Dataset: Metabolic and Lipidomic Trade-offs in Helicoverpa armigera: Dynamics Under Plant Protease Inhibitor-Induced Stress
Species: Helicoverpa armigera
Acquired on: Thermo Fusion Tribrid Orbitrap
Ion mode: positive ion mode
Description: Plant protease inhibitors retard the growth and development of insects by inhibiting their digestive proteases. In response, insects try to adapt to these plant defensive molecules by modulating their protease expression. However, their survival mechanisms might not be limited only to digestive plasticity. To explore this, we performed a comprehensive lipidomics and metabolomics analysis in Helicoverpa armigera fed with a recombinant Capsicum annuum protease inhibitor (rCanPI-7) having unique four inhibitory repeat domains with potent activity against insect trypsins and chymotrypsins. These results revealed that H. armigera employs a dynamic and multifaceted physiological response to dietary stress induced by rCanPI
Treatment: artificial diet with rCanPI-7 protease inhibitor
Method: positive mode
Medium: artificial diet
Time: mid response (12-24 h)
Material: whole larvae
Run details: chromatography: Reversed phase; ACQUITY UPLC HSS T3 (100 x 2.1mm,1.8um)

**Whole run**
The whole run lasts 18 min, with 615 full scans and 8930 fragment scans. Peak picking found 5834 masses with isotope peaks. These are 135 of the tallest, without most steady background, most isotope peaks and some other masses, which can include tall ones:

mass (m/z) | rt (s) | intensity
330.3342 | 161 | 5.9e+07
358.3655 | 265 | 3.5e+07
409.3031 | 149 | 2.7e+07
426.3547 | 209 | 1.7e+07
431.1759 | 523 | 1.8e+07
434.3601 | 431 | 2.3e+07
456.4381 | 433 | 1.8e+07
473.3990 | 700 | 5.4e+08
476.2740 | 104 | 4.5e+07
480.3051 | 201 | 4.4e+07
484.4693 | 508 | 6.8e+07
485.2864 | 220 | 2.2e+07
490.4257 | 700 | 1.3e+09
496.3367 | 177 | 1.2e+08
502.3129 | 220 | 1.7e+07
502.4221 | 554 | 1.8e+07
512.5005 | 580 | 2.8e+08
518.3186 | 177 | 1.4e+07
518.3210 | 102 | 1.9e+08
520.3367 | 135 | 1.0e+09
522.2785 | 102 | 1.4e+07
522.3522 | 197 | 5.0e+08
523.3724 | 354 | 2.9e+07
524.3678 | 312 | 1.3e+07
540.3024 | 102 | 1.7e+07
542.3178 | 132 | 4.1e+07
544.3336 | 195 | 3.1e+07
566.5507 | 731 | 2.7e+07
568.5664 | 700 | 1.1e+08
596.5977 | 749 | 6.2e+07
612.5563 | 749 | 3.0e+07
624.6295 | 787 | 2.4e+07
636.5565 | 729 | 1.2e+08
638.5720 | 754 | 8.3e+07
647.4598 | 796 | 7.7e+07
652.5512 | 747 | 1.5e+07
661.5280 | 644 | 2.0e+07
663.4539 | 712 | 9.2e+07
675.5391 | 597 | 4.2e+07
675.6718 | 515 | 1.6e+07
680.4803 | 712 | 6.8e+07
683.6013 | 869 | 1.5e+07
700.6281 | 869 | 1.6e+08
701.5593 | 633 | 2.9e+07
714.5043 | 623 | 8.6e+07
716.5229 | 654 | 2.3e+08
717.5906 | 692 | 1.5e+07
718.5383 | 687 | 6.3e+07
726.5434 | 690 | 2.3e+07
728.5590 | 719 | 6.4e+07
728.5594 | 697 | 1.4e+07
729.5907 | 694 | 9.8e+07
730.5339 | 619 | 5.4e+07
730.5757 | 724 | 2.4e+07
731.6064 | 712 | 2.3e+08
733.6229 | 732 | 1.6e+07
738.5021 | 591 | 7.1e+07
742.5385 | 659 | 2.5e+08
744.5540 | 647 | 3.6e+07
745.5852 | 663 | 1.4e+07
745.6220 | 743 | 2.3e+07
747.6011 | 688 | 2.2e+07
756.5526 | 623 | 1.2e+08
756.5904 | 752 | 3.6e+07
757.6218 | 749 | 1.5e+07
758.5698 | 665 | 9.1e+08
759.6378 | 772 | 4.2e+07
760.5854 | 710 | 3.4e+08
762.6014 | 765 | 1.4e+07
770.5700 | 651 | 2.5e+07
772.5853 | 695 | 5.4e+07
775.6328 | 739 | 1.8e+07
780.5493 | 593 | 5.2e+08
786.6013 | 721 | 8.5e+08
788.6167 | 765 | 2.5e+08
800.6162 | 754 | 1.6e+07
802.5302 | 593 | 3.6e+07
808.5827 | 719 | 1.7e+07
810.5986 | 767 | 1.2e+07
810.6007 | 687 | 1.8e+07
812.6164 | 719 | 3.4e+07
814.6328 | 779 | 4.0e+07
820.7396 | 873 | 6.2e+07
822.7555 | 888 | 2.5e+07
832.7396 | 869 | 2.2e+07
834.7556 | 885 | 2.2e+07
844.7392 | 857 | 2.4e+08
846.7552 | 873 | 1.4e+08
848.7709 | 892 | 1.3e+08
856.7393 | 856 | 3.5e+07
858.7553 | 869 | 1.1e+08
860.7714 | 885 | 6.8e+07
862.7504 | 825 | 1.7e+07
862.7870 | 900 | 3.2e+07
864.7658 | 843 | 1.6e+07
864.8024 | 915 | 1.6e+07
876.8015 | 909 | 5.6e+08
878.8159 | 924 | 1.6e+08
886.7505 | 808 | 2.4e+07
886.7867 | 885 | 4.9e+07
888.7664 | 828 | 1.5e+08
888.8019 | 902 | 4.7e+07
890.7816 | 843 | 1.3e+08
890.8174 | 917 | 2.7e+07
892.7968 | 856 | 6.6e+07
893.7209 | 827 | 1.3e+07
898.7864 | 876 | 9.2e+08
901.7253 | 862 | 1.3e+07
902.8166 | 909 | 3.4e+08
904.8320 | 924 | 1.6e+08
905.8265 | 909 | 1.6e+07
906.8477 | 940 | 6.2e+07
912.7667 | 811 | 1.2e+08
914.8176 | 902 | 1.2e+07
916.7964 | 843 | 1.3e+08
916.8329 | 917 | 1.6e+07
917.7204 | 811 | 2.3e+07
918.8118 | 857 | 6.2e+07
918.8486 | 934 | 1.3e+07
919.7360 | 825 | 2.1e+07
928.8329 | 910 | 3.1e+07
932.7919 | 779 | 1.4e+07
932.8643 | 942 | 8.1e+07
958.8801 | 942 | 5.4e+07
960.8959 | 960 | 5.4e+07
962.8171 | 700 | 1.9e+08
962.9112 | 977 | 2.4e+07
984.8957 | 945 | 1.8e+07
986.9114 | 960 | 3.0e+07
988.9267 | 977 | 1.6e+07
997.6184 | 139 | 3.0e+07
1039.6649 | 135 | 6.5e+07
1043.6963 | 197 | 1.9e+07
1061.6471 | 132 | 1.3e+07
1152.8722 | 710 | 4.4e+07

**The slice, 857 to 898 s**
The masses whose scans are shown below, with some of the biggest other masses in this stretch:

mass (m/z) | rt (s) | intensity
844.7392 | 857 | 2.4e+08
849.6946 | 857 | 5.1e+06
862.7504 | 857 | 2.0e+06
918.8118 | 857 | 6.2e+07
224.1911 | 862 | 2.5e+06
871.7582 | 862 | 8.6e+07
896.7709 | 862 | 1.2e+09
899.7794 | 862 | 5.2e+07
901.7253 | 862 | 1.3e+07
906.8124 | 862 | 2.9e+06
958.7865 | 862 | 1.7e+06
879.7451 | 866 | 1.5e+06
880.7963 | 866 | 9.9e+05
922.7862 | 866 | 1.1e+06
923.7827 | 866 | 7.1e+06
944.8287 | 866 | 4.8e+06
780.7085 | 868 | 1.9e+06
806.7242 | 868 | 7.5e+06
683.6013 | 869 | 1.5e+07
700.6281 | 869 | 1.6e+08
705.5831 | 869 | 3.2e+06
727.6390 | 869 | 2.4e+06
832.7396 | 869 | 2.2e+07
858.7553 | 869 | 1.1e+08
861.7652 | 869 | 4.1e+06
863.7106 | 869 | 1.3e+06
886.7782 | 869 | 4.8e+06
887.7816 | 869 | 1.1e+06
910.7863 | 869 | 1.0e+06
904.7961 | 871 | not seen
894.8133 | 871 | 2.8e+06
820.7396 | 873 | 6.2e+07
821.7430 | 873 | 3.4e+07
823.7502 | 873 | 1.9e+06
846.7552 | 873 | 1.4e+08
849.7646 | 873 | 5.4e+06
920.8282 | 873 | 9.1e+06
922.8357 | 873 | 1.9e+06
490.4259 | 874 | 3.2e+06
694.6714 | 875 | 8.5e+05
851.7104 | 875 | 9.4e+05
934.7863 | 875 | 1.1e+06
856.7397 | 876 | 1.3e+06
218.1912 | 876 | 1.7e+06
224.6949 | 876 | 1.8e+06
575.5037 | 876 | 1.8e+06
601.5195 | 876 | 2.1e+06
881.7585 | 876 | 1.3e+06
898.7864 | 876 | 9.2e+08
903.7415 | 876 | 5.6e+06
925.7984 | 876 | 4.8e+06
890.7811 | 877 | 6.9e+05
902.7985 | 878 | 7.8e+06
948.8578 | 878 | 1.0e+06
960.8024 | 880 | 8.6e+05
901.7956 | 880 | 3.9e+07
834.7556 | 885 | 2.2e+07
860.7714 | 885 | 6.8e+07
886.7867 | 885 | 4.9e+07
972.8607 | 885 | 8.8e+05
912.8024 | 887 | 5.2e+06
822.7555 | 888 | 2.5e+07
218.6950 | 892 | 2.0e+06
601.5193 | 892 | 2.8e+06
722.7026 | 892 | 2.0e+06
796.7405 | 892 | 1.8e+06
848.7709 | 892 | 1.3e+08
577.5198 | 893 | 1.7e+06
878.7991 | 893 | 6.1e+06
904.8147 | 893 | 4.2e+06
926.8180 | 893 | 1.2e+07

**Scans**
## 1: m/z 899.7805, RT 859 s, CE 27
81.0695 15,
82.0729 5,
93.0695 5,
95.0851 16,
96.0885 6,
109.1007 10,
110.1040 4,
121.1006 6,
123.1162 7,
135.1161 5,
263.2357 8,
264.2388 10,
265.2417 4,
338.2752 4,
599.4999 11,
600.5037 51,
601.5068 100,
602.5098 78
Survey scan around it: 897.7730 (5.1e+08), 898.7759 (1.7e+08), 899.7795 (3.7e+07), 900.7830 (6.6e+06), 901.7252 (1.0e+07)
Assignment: Composition C56H103N2O6+; not identified further. This ion alone may not settle the call.
Annotated peaks:
- 81.0695 C6H9+
- 93.0695 C7H9+
- 95.0851 C7H11+
- 109.1007 C8H13+
- 121.1006 C9H13+
- 123.1162 C9H15+
- 135.1161 C10H15+
- 263.2357 C18H31O+
- 601.5068 C34H69N2O6+
- 602.5098 C38H68NO4+

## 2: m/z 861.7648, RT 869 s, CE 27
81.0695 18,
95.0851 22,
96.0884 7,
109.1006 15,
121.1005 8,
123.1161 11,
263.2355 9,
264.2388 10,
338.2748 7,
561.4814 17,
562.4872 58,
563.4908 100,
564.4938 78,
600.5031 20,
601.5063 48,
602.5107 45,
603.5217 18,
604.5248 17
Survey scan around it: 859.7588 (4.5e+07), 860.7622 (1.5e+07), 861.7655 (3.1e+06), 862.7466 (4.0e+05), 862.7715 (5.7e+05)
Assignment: Composition C53H101N2O6+; not identified further. This ion alone may not settle the call.
Annotated peaks:
- 81.0695 C6H9+
- 95.0851 C7H11+
- 109.1006 C8H13+
- 121.1005 C9H13+
- 123.1161 C9H15+
- 263.2355 C18H31O+
- 564.4938 C35H66NO4+
- 601.5063 C34H69N2O6+
- 602.5107 C38H68NO4+
- 604.5248 C38H70NO4+

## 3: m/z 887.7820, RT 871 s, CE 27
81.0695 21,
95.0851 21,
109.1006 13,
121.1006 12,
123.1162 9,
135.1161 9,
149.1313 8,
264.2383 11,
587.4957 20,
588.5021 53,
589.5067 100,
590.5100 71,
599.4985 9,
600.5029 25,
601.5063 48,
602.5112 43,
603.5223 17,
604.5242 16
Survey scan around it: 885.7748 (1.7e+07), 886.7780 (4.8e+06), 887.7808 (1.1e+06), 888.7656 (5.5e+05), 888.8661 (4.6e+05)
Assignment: Composition C55H103N2O6+; not identified further. This ion alone may not settle the call.
Annotated peaks:
- 81.0695 C6H9+
- 95.0851 C7H11+
- 109.1006 C8H13+
- 121.1006 C9H13+
- 123.1162 C9H15+
- 135.1161 C10H15+
- 149.1313 C11H17+
- 589.5067 C33H69N2O6+
- 590.5100 C37H68NO4+
- 601.5063 C34H69N2O6+
- 602.5112 C38H68NO4+
- 603.5223 C34H71N2O6+
- 604.5242 C38H70NO4+

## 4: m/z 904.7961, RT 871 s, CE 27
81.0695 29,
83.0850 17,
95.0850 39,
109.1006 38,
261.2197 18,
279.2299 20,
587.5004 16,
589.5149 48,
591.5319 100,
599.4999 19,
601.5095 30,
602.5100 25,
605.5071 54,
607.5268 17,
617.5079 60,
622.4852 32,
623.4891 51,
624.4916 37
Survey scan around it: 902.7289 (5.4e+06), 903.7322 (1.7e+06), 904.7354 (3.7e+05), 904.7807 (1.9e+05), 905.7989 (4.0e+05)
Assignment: Composition C56H106NO7+; not identified further. Class: Glycerolipids.
Annotated peaks:
- 81.0695 C6H9+
- 83.0850 C6H11+
- 95.0850 C7H11+
- 109.1006 C8H13+
- 261.2197 C18H29O+
- 279.2299 C18H31O2+
- 587.5004 C38H67O4+
- 589.5149 C38H69O4+
- 591.5319 C38H71O4+
- 602.5100 C38H68NO4+
- 605.5071 C38H69O5+
- 607.5268 C38H71O5+
- 617.5079 C39H69O5+
- 623.4891 C37H67O7+

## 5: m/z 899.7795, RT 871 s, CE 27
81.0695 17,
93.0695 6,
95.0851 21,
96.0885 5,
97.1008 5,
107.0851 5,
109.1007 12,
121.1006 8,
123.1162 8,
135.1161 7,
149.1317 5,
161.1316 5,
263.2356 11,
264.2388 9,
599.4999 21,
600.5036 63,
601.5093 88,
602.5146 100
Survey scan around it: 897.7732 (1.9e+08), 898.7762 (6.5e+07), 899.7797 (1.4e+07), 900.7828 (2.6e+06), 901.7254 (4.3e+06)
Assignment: Composition C56H103N2O6+; not identified further. This ion alone may not settle the call.
Annotated peaks:
- 81.0695 C6H9+
- 93.0695 C7H9+
- 95.0851 C7H11+
- 97.1008 C7H13+
- 107.0851 C8H11+
- 109.1007 C8H13+
- 121.1006 C9H13+
- 123.1162 C9H15+
- 135.1161 C10H15+
- 149.1317 C11H17+
- 161.1316 C12H17+
- 263.2356 C18H31O+
- 601.5093 C34H69N2O6+
- 602.5146 C38H68NO4+

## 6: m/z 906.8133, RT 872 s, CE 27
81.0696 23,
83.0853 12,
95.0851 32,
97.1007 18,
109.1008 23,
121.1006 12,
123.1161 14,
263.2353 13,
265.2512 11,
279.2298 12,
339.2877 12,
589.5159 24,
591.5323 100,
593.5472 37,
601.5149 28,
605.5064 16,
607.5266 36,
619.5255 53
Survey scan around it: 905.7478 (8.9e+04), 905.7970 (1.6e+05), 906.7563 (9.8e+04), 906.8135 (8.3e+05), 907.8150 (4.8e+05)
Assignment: Composition C56H108NO7+; not identified further. Class: Glycerolipids.
Annotated peaks:
- 81.0696 C6H9+
- 83.0853 C6H11+
- 95.0851 C7H11+
- 97.1007 C7H13+
- 109.1008 C8H13+
- 121.1006 C9H13+
- 123.1161 C9H15+
- 263.2353 C18H31O+
- 265.2512 C18H33O+
- 279.2298 C18H31O2+
- 339.2877 C21H39O3+
- 589.5159 C38H69O4+
- 591.5323 C38H71O4+
- 593.5472 C38H73O4+
- 605.5064 C38H69O5+
- 607.5266 C38H71O5+
- 619.5255 C39H71O5+

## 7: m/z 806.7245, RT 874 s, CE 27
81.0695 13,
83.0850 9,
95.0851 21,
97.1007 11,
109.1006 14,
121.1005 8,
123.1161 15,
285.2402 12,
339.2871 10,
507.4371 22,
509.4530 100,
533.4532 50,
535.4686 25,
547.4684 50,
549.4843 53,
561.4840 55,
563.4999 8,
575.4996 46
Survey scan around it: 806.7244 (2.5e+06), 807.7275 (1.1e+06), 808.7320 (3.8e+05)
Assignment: [M+NH4]+ of TG 47:2, C50H92O6 (rule-based lipid annotation).
Annotated peaks:
- 81.0695 C6H9+
- 83.0850 C6H11+
- 95.0851 C7H11+
- 97.1007 C7H13+
- 109.1006 C8H13+
- 121.1005 C9H13+
- 123.1161 C9H15+
- 285.2402 C17H33O3+
- 339.2871 C21H39O3+
- 507.4371 C32H59O4+
- 509.4530 C32H61O4+
- 533.4532 C34H61O4+
- 535.4686 C34H63O4+
- 547.4684 C35H63O4+
- 549.4843 C35H65O4+
- 561.4840 C36H65O4+
- 563.4999 C36H67O4+
- 575.4996 C37H67O4+

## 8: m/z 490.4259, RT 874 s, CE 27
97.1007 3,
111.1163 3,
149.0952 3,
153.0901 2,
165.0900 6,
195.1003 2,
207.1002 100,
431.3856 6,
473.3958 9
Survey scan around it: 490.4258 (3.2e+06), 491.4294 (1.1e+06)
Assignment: [M+NH4]+ of C31H52O3. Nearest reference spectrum alpha-TOCHOPHERYL ACETATE, CC(=O)Oc1c(C)c(C)c2c(c1C)CCC(C)(CCCC(C)CCCC(C)CCCC(C)C)O2; the fit is partial, so an isomer is as likely. The spectrum does not place double bonds or branches. Belongs to Prenol lipids.
Annotated peaks:
- 97.1007 C7H13+
- 111.1163 C8H15+
- 149.0952 C10H13O+
- 153.0901 C9H13O2+
- 165.0900 C10H13O2+
- 195.1003 C11H15O3+
- 207.1002 C12H15O3+
- 431.3856 C29H51O2+

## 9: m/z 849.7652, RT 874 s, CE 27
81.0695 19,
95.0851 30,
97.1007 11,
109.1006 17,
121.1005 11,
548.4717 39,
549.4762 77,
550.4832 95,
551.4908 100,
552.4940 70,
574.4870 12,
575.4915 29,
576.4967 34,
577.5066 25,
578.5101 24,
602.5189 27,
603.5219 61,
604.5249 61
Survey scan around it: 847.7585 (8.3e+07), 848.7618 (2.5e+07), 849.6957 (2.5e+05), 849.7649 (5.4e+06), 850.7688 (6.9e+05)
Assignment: Composition C52H101N2O6+; not identified further. This ion alone may not settle the call.
Annotated peaks:
- 81.0695 C6H9+
- 95.0851 C7H11+
- 97.1007 C7H13+
- 109.1006 C8H13+
- 121.1005 C9H13+
- 549.4762 C30H65N2O6+
- 550.4832 C34H64NO4+
- 552.4940 C34H66NO4+
- 575.4915 C32H67N2O6+
- 576.4967 C36H66NO4+
- 578.5101 C36H68NO4+
- 604.5249 C38H70NO4+

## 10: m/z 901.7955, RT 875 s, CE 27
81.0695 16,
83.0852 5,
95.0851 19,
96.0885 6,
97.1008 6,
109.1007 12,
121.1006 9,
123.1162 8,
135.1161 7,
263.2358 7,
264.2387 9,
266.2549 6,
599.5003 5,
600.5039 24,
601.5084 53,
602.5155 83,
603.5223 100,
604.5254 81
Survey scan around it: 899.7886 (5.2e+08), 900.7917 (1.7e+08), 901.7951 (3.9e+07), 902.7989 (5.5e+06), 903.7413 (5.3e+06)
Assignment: Composition C56H105N2O6+; not identified further. This ion alone may not settle the call.
Annotated peaks:
- 81.0695 C6H9+
- 83.0852 C6H11+
- 95.0851 C7H11+
- 97.1008 C7H13+
- 109.1007 C8H13+
- 121.1006 C9H13+
- 123.1162 C9H15+
- 135.1161 C10H15+
- 263.2358 C18H31O+
- 601.5084 C34H69N2O6+
- 602.5155 C38H68NO4+
- 603.5223 C34H71N2O6+
- 604.5254 C38H70NO4+

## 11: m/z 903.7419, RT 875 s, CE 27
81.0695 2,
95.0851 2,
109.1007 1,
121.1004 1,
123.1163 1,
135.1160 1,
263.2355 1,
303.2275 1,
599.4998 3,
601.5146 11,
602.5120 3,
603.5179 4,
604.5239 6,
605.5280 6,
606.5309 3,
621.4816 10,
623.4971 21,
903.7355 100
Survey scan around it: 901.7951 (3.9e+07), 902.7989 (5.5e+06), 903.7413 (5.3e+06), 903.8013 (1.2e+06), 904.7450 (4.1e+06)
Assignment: Likely formula C57H100O6 ([M+Na]+, ion C57H100NaO6+). Class: Glycerolipids.
Annotated peaks:
- 81.0695 C6H9+
- 95.0851 C7H11+
- 109.1007 C8H13+
- 121.1004 C9H13+
- 123.1163 C9H15+
- 135.1160 C10H15+
- 263.2355 C18H31O+
- 903.7355 C57H100NaO6+ precursor

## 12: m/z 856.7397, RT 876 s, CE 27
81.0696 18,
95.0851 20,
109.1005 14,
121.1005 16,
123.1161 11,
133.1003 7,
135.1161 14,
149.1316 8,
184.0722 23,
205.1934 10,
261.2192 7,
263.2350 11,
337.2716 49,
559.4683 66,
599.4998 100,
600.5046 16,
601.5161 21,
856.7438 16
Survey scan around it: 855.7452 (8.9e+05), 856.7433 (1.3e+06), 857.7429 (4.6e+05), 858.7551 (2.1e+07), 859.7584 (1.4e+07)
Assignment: Lipid: TG 51:5 (C54H94O6, [M+NH4]+).
Annotated peaks:
- 81.0696 C6H9+
- 95.0851 C7H11+
- 109.1005 C8H13+
- 121.1005 C9H13+
- 123.1161 C9H15+
- 133.1003 C10H13+
- 135.1161 C10H15+
- 149.1316 C11H17+
- 205.1934 C15H25+
- 261.2192 C18H29O+
- 263.2350 C18H31O+
- 337.2716 C21H37O3+
- 559.4683 C36H63O4+
- 599.4998 C39H67O4+
- 601.5161 C39H69O4+
- 856.7438 C54H98NO6+ precursor

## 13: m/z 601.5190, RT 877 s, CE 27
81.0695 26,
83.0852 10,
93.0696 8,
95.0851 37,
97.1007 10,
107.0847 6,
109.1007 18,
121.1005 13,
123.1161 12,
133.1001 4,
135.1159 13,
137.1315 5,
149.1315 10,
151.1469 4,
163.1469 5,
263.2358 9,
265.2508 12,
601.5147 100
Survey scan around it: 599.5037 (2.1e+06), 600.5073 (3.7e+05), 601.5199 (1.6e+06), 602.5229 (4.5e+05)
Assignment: Likely formula C39H70O5 ([M+H-H2O]+, ion C39H69O4+). Class: Glycerolipids.
Annotated peaks:
- 81.0695 C6H9+
- 83.0852 C6H11+
- 93.0696 C7H9+
- 95.0851 C7H11+
- 97.1007 C7H13+
- 107.0847 C8H11+
- 109.1007 C8H13+
- 121.1005 C9H13+
- 123.1161 C9H15+
- 133.1001 C10H13+
- 135.1159 C10H15+
- 137.1315 C10H17+
- 149.1315 C11H17+
- 151.1469 C11H19+
- 163.1469 C12H19+
- 263.2358 C18H31O+
- 265.2508 C18H33O+
- 601.5147 C39H69O4+ precursor

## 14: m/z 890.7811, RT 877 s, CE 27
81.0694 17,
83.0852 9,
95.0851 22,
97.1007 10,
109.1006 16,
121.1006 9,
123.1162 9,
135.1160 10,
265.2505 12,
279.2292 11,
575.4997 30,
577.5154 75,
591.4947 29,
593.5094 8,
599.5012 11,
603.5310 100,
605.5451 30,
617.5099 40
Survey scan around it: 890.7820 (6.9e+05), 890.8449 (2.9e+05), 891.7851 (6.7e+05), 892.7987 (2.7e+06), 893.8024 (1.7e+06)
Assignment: Likely formula C55H100O7 ([M+NH4]+, ion C55H104NO7+). Class: Glycerolipids.
Annotated peaks:
- 81.0694 C6H9+
- 83.0852 C6H11+
- 95.0851 C7H11+
- 97.1007 C7H13+
- 109.1006 C8H13+
- 121.1006 C9H13+
- 123.1162 C9H15+
- 135.1160 C10H15+
- 265.2505 C18H33O+
- 279.2292 C18H31O2+
- 575.4997 C37H67O4+
- 577.5154 C37H69O4+
- 591.4947 C37H67O5+
- 593.5094 C37H69O5+
- 603.5310 C39H71O4+
- 605.5451 C39H73O4+
- 617.5099 C39H69O5+

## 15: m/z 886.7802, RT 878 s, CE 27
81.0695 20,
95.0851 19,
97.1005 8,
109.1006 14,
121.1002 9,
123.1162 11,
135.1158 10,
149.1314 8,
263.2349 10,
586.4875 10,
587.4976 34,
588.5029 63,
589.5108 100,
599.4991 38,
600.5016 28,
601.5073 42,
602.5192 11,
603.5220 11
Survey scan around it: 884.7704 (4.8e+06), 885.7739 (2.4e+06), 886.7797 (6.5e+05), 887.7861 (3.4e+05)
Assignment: Composition C56H104NO6+; not identified further. Class: Glycerolipids.
Annotated peaks:
- 81.0695 C6H9+
- 95.0851 C7H11+
- 97.1005 C7H13+
- 109.1006 C8H13+
- 121.1002 C9H13+
- 123.1162 C9H15+
- 135.1158 C10H15+
- 149.1314 C11H17+
- 263.2349 C18H31O+
- 587.4976 C38H67O4+
- 589.5108 C38H69O4+
- 599.4991 C39H67O4+

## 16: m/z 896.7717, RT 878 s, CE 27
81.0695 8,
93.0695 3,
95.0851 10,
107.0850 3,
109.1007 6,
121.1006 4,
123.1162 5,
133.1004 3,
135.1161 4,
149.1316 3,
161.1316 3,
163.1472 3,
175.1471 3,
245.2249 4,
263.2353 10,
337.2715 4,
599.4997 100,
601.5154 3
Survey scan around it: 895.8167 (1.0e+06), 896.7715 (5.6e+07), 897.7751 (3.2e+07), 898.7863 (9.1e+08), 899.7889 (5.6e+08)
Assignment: Lipid: TG 54:6 (C57H98O6, [M+NH4]+). Sum composition; the individual chains are not resolved.
Annotated peaks:
- 81.0695 C6H9+
- 95.0851 C7H11+
- 109.1007 C8H13+
- 121.1006 C9H13+
- 123.1162 C9H15+
- 263.2353 C18H31O+
- 337.2715 C21H37O3+
- 599.4997 C39H67O4+

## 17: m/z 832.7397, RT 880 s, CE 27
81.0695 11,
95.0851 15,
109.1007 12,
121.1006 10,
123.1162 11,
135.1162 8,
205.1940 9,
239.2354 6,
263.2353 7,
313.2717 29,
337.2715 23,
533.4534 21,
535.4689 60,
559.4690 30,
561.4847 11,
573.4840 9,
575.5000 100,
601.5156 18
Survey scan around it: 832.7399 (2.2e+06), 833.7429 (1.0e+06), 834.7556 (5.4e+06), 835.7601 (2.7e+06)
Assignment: Level 3: TG 49:3 | C52H94O6 | [M+NH4]+.
Annotated peaks:
- 81.0695 C6H9+
- 95.0851 C7H11+
- 109.1007 C8H13+
- 121.1006 C9H13+
- 123.1162 C9H15+
- 135.1162 C10H15+
- 205.1940 C15H25+
- 239.2354 C16H31O+
- 263.2353 C18H31O+
- 313.2717 C19H37O3+
- 337.2715 C21H37O3+
- 533.4534 C34H61O4+
- 535.4689 C34H63O4+
- 559.4690 C36H63O4+
- 561.4847 C36H65O4+
- 573.4840 C37H65O4+
- 575.5000 C37H67O4+
- 601.5156 C39H69O4+

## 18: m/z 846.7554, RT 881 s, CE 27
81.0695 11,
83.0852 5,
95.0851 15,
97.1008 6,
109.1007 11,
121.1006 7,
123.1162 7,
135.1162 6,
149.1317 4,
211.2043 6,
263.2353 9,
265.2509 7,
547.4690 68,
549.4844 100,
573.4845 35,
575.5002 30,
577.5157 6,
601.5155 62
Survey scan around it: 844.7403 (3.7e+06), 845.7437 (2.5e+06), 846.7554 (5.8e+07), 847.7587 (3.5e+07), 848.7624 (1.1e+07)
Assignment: [M+NH4]+ of TG 50:3, C53H96O6 (rule-based lipid annotation).
Annotated peaks:
- 81.0695 C6H9+
- 83.0852 C6H11+
- 95.0851 C7H11+
- 97.1008 C7H13+
- 109.1007 C8H13+
- 121.1006 C9H13+
- 123.1162 C9H15+
- 135.1162 C10H15+
- 149.1317 C11H17+
- 211.2043 C14H27O+
- 263.2353 C18H31O+
- 265.2509 C18H33O+
- 547.4690 C35H63O4+
- 549.4844 C35H65O4+
- 573.4845 C37H65O4+
- 575.5002 C37H67O4+
- 577.5157 C37H69O4+
- 601.5155 C39H69O4+

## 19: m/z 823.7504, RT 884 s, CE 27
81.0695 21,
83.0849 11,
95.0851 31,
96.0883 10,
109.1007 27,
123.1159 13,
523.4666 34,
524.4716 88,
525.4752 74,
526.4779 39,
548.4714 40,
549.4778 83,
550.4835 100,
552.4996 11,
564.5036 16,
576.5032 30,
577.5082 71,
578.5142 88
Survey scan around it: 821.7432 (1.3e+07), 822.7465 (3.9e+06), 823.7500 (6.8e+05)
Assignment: Composition C50H99N2O6+; not identified further. This ion alone may not settle the call.
Annotated peaks:
- 81.0695 C6H9+
- 83.0849 C6H11+
- 95.0851 C7H11+
- 109.1007 C8H13+
- 123.1159 C9H15+
- 523.4666 C33H63O4+
- 526.4779 C32H64NO4+
- 549.4778 C30H65N2O6+
- 550.4835 C34H64NO4+
- 552.4996 C34H66NO4+
- 577.5082 C32H69N2O6+
- 578.5142 C36H68NO4+

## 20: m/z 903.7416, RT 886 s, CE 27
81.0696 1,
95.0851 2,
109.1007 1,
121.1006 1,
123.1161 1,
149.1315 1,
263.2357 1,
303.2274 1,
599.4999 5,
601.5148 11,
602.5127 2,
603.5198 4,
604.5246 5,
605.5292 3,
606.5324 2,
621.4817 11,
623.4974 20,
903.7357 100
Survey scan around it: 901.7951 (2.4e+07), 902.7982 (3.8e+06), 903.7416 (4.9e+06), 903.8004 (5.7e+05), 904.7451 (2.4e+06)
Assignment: Likely formula C57H100O6 ([M+Na]+, ion C57H100NaO6+). Class: Glycerolipids.
Annotated peaks:
- 81.0696 C6H9+
- 95.0851 C7H11+
- 109.1007 C8H13+
- 121.1006 C9H13+
- 123.1161 C9H15+
- 263.2357 C18H31O+
- 303.2274 C18H32NaO2+
- 605.5292 C42H69O2+
- 903.7357 C57H100NaO6+ precursor

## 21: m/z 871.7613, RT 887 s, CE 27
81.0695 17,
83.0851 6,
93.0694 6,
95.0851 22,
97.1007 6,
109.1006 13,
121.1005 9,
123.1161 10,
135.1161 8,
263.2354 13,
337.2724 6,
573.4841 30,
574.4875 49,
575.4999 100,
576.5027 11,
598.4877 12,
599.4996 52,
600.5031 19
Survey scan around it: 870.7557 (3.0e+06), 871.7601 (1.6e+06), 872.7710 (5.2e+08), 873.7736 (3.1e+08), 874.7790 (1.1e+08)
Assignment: Ion formula probably C55H100NO6+.

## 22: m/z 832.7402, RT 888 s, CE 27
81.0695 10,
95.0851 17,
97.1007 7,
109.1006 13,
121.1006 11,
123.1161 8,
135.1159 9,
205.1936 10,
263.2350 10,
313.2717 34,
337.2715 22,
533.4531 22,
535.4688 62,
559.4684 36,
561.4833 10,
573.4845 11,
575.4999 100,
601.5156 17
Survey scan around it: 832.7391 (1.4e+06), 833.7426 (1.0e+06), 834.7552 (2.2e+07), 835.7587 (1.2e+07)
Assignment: Level 3: TG 49:3 | C52H94O6 | [M+NH4]+.
Annotated peaks:
- 81.0695 C6H9+
- 95.0851 C7H11+
- 97.1007 C7H13+
- 109.1006 C8H13+
- 121.1006 C9H13+
- 123.1161 C9H15+
- 135.1159 C10H15+
- 205.1936 C15H25+
- 263.2350 C18H31O+
- 313.2717 C19H37O3+
- 337.2715 C21H37O3+
- 533.4531 C34H61O4+
- 535.4688 C34H63O4+
- 559.4684 C36H63O4+
- 561.4833 C36H65O4+
- 573.4845 C37H65O4+
- 575.4999 C37H67O4+
- 601.5156 C39H69O4+

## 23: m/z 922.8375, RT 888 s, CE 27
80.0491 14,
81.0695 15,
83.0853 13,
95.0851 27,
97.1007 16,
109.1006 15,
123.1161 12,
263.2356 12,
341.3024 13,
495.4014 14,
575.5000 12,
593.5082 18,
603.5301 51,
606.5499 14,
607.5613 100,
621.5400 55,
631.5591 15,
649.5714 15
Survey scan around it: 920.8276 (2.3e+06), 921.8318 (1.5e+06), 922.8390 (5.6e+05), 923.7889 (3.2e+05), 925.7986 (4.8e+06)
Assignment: Ion formula probably C57H110NO7+.

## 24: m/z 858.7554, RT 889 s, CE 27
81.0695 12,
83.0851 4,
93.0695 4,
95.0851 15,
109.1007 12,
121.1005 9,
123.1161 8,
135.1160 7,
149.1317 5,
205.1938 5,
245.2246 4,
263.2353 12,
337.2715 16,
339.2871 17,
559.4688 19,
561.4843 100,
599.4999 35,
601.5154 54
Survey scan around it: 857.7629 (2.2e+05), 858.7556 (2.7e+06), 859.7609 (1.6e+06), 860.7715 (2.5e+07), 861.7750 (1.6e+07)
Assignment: Level 3: TG 51:4 | C54H96O6 | [M+NH4]+.
Annotated peaks:
- 81.0695 C6H9+
- 83.0851 C6H11+
- 93.0695 C7H9+
- 95.0851 C7H11+
- 109.1007 C8H13+
- 121.1005 C9H13+
- 123.1161 C9H15+
- 135.1160 C10H15+
- 149.1317 C11H17+
- 205.1938 C15H25+
- 263.2353 C18H31O+
- 337.2715 C21H37O3+
- 339.2871 C21H39O3+
- 559.4688 C36H63O4+
- 561.4843 C36H65O4+
- 599.4999 C39H67O4+
- 601.5154 C39H69O4+

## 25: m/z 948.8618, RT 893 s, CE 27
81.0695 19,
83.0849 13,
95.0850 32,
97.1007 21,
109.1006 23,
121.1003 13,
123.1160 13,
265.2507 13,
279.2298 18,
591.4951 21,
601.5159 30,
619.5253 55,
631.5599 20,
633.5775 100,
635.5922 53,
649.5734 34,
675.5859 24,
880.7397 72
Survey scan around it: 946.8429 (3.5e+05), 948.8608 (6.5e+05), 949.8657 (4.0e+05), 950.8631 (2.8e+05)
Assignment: Likely formula C59H110O7 ([M+NH4]+, ion C59H114NO7+). Class: Glycerolipids.
Annotated peaks:
- 81.0695 C6H9+
- 83.0849 C6H11+
- 95.0850 C7H11+
- 97.1007 C7H13+
- 109.1006 C8H13+
- 121.1003 C9H13+
- 123.1160 C9H15+
- 265.2507 C18H33O+
- 279.2298 C18H31O2+
- 591.4951 C37H67O5+
- 619.5253 C39H71O5+
- 631.5599 C41H75O4+
- 633.5775 C41H77O4+
- 635.5922 C41H79O4+
- 649.5734 C41H77O5+
- 675.5859 C43H79O5+

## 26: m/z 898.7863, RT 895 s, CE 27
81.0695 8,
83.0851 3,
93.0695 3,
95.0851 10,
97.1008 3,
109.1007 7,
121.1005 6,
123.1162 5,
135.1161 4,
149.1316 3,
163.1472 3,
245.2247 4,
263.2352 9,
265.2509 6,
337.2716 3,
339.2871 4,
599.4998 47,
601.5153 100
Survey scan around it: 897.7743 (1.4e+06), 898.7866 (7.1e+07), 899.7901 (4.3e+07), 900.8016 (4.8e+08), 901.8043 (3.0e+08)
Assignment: This mass peaks at the same time as that of scan 11, and the two masses fit one molecule, C57H100O6, as [M+Na]+ there and [M+NH4]+ here. [M+NH4]+ of TG 54:5, C57H100O6 (rule-based lipid annotation).
Annotated peaks:
- 81.0695 C6H9+
- 95.0851 C7H11+
- 109.1007 C8H13+
- 121.1005 C9H13+
- 123.1162 C9H15+
- 135.1161 C10H15+
- 263.2352 C18H31O+
- 265.2509 C18H33O+
- 599.4998 C39H67O4+
- 601.5153 C39H69O4+

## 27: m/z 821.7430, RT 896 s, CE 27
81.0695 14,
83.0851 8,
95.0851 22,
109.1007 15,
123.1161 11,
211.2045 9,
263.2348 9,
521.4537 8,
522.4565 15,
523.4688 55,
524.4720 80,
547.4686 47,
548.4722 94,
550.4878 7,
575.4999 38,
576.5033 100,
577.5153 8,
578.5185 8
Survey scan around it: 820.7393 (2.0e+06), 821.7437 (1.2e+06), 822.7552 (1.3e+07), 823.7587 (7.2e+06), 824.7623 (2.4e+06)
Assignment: Ion formula probably C51H98NO6+.

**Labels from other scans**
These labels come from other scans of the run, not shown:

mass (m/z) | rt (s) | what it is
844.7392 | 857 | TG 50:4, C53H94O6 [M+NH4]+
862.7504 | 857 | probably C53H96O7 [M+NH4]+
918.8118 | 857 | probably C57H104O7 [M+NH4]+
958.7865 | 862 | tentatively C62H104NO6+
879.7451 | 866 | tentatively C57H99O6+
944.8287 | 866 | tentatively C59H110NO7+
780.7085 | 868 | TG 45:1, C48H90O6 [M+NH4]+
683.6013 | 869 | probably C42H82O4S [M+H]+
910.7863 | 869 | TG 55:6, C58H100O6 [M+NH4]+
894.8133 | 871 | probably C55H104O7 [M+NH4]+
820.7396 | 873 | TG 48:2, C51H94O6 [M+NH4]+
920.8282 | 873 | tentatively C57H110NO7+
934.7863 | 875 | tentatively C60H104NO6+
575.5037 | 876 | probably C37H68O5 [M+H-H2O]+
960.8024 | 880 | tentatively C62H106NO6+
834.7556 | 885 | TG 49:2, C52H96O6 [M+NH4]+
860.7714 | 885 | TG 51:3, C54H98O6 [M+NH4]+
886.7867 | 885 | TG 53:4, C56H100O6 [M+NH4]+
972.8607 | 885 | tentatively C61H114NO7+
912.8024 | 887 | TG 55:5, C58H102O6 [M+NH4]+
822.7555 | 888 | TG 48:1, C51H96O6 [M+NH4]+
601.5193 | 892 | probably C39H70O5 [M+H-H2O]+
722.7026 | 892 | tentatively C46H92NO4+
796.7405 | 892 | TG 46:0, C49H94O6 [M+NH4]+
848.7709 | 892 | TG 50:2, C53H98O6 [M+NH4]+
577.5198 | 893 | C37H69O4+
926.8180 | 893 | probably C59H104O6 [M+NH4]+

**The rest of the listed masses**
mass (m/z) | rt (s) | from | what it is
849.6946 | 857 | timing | probably [M+Na]+ of the molecule that gives 844.7392 (TG 50:4)
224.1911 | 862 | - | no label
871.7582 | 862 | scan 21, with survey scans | probably an isotope peak of 870.7549
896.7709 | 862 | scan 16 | TG 54:6, C57H98O6 [M+NH4]+
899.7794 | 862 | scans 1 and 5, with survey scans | probably an isotope peak of 896.7709, and not the ion that its scan alone suggests
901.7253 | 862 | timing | probably [M+Na]+ of the molecule that gives 896.7709 (TG 54:6)
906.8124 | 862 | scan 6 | C56H108NO7+
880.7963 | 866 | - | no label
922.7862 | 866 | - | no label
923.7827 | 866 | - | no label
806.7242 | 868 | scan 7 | TG 47:2, C50H92O6 [M+NH4]+
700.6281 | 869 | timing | probably [M+NH4]+ of the molecule that gives 683.6013 (C42H82O4S)
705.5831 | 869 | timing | probably [M+Na]+ of the molecule that gives 683.6013 (C42H82O4S)
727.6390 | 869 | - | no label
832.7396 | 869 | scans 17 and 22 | TG 49:3, C52H94O6 [M+NH4]+
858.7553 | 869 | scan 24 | TG 51:4, C54H96O6 [M+NH4]+
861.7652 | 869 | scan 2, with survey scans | probably an isotope peak of 858.7553, and not the ion that its scan alone suggests
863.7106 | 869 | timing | probably [M+Na]+ of the molecule that gives 858.7553 (TG 51:4)
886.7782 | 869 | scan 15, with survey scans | probably an isotope peak of 884.7713, and not the ion that its scan alone suggests
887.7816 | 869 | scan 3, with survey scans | probably an isotope peak of 884.7713, and not the ion that its scan alone suggests
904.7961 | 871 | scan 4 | C56H106NO7+ (not in the survey scan, so doubtful)
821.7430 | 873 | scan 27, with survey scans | probably an isotope peak of 820.7396
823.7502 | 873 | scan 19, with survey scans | probably an isotope peak of 820.7396, and not the ion that its scan alone suggests
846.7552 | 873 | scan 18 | TG 50:3, C53H96O6 [M+NH4]+
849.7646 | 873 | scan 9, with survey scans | probably an isotope peak of 846.7552, and not the ion that its scan alone suggests
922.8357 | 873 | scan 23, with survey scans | probably an isotope peak of 920.8282
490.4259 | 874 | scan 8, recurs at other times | tentatively alpha-TOCHOPHERYL ACETATE or an isomer, C31H52O3 [M+NH4]+ (perhaps background, or a peak's tail)
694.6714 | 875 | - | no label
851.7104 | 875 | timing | probably [M+Na]+ of the molecule that gives 846.7552 (TG 50:3)
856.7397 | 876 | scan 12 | TG 51:5, C54H94O6 [M+NH4]+
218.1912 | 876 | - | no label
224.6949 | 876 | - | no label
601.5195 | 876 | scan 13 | probably C39H70O5 [M+H-H2O]+
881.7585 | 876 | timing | probably [M+H]+ of the molecule that gives 898.7864 (TG 54:5)
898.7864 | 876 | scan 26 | TG 54:5, C57H100O6 [M+NH4]+
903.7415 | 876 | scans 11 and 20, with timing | probably [M+Na]+ of the molecule that gives 898.7864 (TG 54:5)
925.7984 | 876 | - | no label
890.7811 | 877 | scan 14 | probably C55H100O7 [M+NH4]+
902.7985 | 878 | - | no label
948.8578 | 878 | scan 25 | probably C59H110O7 [M+NH4]+
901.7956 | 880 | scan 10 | probably C56H105N2O6+
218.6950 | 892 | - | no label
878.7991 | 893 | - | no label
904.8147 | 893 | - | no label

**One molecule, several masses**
- At 857 s, 2 masses probably come from one molecule, TG 50:4 (C53H94O6): 844.7392 [M+NH4]+ and 849.6946 [M+Na]+.
- At 862 s, 2 masses probably come from one molecule, TG 54:6 (C57H98O6): 896.7709 [M+NH4]+ and 901.7253 [M+Na]+.
- At 869 s, 2 masses probably come from one molecule, TG 51:4 (C54H96O6): 858.7553 [M+NH4]+ and 863.7106 [M+Na]+.
- At 869 s, 3 masses probably come from one molecule, C42H82O4S: 683.6013 [M+H]+, 705.5831 [M+Na]+ and 700.6281 [M+NH4]+.
- At 873 s, 2 masses probably come from one molecule, TG 50:3 (C53H96O6): 846.7552 [M+NH4]+ and 851.7104 [M+Na]+.
- At 876 s, 3 masses probably come from one molecule, TG 54:5 (C57H100O6): 898.7864 [M+NH4]+, 881.7585 [M+H]+ and 903.7415 [M+Na]+.